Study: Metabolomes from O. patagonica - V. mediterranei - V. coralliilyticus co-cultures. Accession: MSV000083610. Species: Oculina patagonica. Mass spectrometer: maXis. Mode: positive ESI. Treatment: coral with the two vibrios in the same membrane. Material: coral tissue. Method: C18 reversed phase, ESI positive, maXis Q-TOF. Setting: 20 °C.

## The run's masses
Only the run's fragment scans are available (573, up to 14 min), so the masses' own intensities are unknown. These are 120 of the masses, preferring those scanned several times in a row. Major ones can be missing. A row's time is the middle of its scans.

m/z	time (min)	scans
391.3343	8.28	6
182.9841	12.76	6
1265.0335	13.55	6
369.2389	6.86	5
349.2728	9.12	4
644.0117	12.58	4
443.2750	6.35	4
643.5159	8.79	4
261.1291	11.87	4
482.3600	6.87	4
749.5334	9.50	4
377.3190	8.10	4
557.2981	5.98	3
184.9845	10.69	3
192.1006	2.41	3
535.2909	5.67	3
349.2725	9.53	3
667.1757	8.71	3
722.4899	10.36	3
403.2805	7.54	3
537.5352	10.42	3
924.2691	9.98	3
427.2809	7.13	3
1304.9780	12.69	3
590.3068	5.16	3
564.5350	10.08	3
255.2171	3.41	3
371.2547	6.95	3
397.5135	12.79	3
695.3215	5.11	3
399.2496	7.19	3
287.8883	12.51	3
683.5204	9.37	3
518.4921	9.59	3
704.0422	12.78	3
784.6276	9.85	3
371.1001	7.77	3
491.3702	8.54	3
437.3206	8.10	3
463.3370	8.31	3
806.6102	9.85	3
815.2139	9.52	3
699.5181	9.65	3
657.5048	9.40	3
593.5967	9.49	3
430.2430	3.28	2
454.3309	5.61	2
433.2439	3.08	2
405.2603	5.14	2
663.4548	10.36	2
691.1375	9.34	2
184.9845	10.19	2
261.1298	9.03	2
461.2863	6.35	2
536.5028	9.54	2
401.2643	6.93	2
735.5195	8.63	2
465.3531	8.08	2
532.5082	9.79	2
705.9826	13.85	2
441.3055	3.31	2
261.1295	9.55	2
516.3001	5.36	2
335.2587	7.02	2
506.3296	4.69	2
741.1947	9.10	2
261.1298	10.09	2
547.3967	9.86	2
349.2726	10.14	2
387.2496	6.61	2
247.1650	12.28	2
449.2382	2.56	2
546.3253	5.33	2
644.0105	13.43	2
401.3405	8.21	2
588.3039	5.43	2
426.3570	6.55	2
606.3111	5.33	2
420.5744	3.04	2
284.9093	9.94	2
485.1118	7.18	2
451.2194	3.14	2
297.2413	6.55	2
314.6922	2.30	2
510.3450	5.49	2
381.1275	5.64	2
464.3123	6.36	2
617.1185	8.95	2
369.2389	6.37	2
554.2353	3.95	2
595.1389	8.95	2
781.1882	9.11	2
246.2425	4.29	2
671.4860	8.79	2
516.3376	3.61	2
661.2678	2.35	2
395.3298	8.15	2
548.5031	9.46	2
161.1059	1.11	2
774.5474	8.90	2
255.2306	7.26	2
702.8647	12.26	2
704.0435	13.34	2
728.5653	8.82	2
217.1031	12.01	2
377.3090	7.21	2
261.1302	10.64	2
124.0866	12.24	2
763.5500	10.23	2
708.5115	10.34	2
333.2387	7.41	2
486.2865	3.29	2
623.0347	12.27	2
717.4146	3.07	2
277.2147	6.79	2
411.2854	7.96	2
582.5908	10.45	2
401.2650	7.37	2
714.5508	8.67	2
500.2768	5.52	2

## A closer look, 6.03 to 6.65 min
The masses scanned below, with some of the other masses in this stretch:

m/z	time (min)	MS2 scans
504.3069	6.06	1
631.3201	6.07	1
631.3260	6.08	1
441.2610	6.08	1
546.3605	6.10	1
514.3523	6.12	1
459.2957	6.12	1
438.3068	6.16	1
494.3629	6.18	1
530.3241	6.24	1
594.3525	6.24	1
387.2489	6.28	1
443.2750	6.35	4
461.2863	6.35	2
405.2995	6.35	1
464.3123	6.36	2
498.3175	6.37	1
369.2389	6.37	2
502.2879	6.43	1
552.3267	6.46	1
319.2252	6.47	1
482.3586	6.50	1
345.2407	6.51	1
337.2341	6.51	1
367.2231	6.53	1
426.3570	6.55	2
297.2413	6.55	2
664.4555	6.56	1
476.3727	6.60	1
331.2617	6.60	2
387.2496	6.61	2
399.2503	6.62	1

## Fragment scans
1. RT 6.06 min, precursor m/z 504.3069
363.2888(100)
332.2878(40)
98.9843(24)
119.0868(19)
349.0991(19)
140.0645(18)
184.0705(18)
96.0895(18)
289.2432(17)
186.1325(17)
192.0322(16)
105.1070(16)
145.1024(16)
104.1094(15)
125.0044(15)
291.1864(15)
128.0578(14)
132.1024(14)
Best ion formula, uncertain: C25H47NO7P+.

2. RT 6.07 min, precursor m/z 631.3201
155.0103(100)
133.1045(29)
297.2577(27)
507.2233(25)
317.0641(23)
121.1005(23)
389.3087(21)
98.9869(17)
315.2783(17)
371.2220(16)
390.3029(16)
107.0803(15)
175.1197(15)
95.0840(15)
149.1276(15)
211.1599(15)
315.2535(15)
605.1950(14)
Fragments with one fitting formula: 149.1276 C6H17N2O2+, 107.0803 C3H11N2O2+.

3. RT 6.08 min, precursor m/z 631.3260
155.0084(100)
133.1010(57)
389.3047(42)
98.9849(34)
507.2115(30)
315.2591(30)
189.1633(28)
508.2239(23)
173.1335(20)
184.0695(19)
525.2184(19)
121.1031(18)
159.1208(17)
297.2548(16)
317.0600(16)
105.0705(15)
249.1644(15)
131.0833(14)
Fragments with one fitting formula: 173.1335 C13H17+, 133.1010 C10H13+, 105.0705 C8H9+.

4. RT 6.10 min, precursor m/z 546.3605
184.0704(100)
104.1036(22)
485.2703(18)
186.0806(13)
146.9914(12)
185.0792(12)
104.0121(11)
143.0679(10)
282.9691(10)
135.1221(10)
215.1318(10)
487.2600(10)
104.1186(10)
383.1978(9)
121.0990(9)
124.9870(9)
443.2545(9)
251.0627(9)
Fragments with one fitting formula: 104.1186 C4H14N3+.

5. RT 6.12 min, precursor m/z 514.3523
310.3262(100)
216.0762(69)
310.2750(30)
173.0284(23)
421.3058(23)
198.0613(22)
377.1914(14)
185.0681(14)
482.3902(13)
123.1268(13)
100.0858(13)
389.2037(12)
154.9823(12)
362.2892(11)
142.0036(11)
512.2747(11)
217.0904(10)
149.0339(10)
Fragments with one fitting formula: 100.0858 C4H10N3+.

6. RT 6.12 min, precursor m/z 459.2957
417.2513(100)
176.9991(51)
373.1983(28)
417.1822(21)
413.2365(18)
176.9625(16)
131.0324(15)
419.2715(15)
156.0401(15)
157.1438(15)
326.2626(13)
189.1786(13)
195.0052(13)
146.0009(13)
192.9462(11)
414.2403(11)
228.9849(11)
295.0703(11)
Neutral losses: C3H6 to 417.2513, C2H7N to 414.2403. Fragments with one fitting formula: 157.1438 C7H17N4+.

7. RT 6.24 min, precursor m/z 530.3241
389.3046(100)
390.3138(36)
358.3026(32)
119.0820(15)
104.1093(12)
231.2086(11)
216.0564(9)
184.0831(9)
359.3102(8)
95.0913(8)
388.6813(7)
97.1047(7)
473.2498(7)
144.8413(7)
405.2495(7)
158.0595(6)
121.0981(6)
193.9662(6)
Fragments are those of a lysophosphatidylethanolamine. Mass fits LPE 22:4, C27H48NO7P, as [M+H]+.
Peak assignments: 158.0595 = C10H8NO+; 389.3046 = C25H41O3+; 390.3138 = C21H45NO3P+

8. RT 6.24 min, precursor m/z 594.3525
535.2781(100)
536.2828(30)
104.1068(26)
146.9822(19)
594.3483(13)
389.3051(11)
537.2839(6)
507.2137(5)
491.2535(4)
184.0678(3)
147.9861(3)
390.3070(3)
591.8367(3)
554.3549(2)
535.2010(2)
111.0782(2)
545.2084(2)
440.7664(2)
Tentatively the lipid LPC 22:4 (C30H54NO7P, [M+Na]+).
Peak assignments: 104.1068 = C5H14NO+; 146.9822 = C2H5NaO4P+; 491.2535 = C25H41NaO6P+; 535.2781 = C27H45NaO7P+ (C3H9N lost); 594.3483 = precursor

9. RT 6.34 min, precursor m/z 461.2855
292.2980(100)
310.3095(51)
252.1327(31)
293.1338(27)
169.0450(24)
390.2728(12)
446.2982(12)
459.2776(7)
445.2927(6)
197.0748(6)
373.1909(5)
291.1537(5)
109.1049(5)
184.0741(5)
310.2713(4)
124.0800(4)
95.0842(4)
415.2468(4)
Best ion formula, uncertain: C25H42NaO6+. A better scan would help confirm this.

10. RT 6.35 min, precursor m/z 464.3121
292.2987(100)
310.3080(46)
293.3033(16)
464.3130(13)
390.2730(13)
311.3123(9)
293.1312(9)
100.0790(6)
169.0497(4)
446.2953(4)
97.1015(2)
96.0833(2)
Likely the lipid LPE O-18:2 (C23H46NO6P, [M+H]+). A better scan would help confirm this.
Peak assignments: 292.2987 = C20H38N+; 464.3130 = precursor

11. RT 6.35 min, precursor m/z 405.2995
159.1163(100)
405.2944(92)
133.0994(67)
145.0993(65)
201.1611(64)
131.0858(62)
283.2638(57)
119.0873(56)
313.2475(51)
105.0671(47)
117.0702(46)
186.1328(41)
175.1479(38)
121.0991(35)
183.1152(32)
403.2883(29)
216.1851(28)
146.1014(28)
Fragments with one fitting formula: 131.0858 C10H11+, 117.0702 C9H9+.

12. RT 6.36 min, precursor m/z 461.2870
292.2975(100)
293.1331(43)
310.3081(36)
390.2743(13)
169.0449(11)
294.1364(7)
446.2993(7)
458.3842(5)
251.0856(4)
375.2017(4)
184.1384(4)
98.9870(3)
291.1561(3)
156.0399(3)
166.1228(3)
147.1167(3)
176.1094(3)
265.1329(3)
Best ion formula, uncertain: C25H42NaO6+. A better scan would help confirm this.

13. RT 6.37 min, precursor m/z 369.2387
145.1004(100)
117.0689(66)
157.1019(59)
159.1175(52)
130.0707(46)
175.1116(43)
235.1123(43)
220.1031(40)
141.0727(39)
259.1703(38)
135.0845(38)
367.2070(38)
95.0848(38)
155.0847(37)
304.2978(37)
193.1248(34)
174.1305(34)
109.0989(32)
Fragments with one fitting formula: 159.1175 C12H15+, 157.1019 C12H13+.

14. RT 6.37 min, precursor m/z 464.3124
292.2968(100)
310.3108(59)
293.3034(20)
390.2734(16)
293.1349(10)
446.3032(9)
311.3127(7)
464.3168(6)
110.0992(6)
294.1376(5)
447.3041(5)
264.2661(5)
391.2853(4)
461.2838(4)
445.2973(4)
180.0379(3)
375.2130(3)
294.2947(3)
Ion formula C23H47NO6P+; adduct and structure open. A better scan would help confirm this.

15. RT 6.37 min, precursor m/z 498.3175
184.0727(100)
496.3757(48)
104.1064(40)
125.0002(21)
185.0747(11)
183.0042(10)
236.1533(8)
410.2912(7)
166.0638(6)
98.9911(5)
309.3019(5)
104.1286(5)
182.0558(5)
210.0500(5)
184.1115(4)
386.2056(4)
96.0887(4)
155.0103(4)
Best ion formula, uncertain: C23H49NO8P+. Likely class: Glycerophospholipids.
Peak assignments: 104.1064 = C5H14NO+; 125.0002 = C2H6O4P+; 166.0638 = C5H13NO3P+; 183.0042 = C4H8O6P+; 184.0727 = C5H15NO4P+; 184.1115 = C13H14N+; 410.2912 = C23H40NO5+

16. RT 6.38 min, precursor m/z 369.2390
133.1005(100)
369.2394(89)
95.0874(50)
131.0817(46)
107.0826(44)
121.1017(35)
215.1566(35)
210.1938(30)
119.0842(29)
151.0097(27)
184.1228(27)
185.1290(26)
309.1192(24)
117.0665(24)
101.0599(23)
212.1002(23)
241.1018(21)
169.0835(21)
Fragments with one fitting formula: 121.1017 C9H13+.

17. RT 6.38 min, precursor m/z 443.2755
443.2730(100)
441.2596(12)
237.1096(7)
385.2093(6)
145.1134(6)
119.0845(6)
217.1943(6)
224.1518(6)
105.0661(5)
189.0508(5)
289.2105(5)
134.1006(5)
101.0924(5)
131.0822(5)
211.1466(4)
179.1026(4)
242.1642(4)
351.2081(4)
Best ion formula, uncertain: C25H40NaO5+. Another ion of the same compound would help confirm this.

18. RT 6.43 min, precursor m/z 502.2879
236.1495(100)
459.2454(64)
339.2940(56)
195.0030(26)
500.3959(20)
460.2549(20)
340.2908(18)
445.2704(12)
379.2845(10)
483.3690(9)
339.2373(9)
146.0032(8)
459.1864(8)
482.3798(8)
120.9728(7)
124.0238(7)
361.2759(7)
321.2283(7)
Best ion formula, uncertain: C23H46NNaO7P+.

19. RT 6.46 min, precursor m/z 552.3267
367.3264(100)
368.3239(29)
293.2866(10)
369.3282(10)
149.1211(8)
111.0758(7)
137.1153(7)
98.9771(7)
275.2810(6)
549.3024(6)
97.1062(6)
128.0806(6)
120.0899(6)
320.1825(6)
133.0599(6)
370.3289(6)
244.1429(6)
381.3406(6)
Ion formula C26H51NO9P+; adduct and structure open. A better scan would help confirm this.

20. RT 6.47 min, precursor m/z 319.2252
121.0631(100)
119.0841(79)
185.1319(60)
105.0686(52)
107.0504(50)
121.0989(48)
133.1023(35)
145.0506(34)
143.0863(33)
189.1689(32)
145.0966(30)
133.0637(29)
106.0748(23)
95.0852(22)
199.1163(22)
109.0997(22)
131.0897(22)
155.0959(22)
Ion formula C18H32NaO3+; adduct and structure open. Another ion of the same compound would help confirm this.

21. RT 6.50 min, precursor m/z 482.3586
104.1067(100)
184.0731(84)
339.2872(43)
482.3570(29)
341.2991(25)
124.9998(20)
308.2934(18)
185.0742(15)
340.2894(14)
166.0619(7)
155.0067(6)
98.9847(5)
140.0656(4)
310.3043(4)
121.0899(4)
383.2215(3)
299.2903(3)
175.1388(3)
Likely the lipid LPC O-16:0 (C24H52NO6P, [M+H]+).
Peak assignments: 98.9847 = H4O4P+; 104.1067 = C5H14NO+; 124.9998 = C2H6O4P+; 166.0619 = C5H13NO3P+; 184.0731 = C5H15NO4P+; 339.2872 = C21H39O3+; 482.3570 = precursor

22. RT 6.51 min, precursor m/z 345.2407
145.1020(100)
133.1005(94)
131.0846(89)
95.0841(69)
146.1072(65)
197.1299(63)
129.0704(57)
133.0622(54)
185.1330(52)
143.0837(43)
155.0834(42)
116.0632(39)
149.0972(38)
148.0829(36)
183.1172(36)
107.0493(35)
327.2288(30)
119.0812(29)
Best ion formula, uncertain: C22H33O3+.

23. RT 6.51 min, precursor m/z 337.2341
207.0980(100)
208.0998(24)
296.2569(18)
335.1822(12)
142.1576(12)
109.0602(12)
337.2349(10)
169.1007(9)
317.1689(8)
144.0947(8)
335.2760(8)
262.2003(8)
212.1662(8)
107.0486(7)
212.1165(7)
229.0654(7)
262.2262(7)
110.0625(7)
[M+Na]+ of C18H34O4; best candidate, uncertain: Dibutyl sebacate, CCCCOC(=O)CCCCCCCCC(=O)OCCCC.
Peak assignments: 107.0486 = C7H7O+; 207.0980 = C10H16NaO3+; 337.2349 = precursor

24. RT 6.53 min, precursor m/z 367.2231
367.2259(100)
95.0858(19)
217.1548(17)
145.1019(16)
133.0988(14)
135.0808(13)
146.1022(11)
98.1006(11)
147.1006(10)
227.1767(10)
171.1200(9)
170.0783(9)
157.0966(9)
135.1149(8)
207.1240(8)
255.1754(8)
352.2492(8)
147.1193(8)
Best ion formula, uncertain: C22H32NaO3+. Another ion of the same compound would help confirm this.

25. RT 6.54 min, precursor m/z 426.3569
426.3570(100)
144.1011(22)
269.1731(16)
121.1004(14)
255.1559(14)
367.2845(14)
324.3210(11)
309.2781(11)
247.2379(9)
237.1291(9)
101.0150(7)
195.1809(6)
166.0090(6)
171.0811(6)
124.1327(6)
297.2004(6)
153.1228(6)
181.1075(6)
Best ion formula, uncertain: C25H48NO4+.

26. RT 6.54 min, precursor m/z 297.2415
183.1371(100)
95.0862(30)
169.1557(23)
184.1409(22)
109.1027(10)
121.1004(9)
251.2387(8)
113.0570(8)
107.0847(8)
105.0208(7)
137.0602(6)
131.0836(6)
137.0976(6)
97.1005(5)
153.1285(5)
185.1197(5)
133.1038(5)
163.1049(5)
C18H33O3+; most likely C18H32O3 as [M+H]+. No structure assigned.
Peak assignments: 95.0862 = C7H11+; 97.1005 = C7H13+; 107.0847 = C8H11+; 121.1004 = C9H13+; 137.0602 = C8H9O2+; 137.0976 = C9H13O+; 153.1285 = C10H17O+; 183.1371 = C11H19O2+; 251.2387 = C17H31O+ (CH2O2 lost)

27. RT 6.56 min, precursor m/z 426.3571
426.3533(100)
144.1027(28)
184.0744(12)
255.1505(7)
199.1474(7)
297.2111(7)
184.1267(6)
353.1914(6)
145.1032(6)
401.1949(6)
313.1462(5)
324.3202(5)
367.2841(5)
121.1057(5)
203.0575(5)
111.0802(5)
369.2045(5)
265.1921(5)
Neutral losses: C3H9N to 367.2841. Ranked ion formulas (unconfirmed): C25H48NO4+, score 0.26.

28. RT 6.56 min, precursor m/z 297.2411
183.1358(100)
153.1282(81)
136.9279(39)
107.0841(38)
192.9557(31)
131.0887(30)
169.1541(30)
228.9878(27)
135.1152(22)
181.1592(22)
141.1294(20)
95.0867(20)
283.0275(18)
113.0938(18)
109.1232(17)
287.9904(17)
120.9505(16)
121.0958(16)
Best ion formula, uncertain: C18H33O3+. Much of the strong signal is not assigned to this ion.

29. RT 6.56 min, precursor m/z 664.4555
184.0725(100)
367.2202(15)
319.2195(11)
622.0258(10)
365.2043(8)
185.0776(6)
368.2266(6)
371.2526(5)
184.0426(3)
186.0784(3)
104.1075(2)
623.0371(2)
Likely the lipid PC 26:1;O (C34H66NO9P, [M+H]+).
Peak assignments: 184.0725 = C5H15NO4P+

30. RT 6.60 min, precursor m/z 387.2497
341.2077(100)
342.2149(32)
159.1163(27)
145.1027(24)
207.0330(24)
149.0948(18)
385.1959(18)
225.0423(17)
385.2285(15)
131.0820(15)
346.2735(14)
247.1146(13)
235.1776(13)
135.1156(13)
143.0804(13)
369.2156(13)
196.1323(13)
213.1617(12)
Best ion formula, uncertain: C22H36NaO4+.
Peak assignments: 145.1027 = C11H13+; 149.0948 = C8H14NaO+; 159.1163 = C12H15+; 341.2077 = C20H30NaO3+ (C2H6O lost)

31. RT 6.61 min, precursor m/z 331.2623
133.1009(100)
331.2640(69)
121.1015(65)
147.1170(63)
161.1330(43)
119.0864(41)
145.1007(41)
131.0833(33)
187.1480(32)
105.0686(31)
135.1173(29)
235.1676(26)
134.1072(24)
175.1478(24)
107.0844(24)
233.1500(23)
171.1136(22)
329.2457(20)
Ion formula C22H35O2+; adduct and structure open.
Peak assignments: 107.0844 = C8H11+; 119.0864 = C9H11+; 121.1015 = C9H13+; 133.1009 = C10H13+; 135.1173 = C10H15+; 145.1007 = C11H13+; 147.1170 = C11H15+; 161.1330 = C12H17+; 175.1478 = C13H19+; 187.1480 = C14H19+; 235.1676 = C15H23O2+ (C7H12 lost); 331.2640 = precursor

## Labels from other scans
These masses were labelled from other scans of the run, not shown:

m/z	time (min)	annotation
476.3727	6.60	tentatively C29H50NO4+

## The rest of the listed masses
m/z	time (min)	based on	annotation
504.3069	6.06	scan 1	tentatively C25H47NO7P+
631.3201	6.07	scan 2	no label
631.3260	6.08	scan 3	no label
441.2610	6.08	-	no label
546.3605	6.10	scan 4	no label
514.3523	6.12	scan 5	no label
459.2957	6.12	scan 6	no label
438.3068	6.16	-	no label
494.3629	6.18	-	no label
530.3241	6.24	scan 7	LPE 22:4, C27H48NO7P [M+H]+
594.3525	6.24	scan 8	tentatively LPC 22:4, C30H54NO7P [M+Na]+
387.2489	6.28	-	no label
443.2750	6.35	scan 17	tentatively C25H40NaO5+
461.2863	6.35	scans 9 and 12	tentatively C25H42NaO6+
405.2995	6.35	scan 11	no label
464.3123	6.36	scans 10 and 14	likely LPE O-18:2, C23H46NO6P [M+H]+
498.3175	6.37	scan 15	tentatively C23H49NO8P+
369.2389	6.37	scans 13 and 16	no label
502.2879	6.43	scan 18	tentatively C23H46NNaO7P+
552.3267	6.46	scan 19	probably C26H51NO9P+
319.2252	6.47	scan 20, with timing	probably [M+Na]+ of the molecule that gives 297.2413 (C18H32O3)
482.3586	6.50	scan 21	likely LPC O-16:0, C24H52NO6P [M+H]+
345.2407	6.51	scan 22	tentatively C22H33O3+
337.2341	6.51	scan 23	tentatively Dibutyl sebacate, C18H34O4 [M+Na]+, usually a lab contaminant
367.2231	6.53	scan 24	tentatively C22H32NaO3+
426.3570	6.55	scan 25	tentatively C25H48NO4+
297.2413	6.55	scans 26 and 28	probably C18H32O3 [M+H]+
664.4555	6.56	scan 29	likely PC 26:1;O, C34H66NO9P [M+H]+
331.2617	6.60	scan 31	C22H35O2+
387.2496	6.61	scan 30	tentatively C22H36NaO4+
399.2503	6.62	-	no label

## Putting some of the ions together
- At 6.55 min, 2 masses probably come from one molecule, C18H32O3: 297.2413 [M+H]+ and 319.2252 [M+Na]+.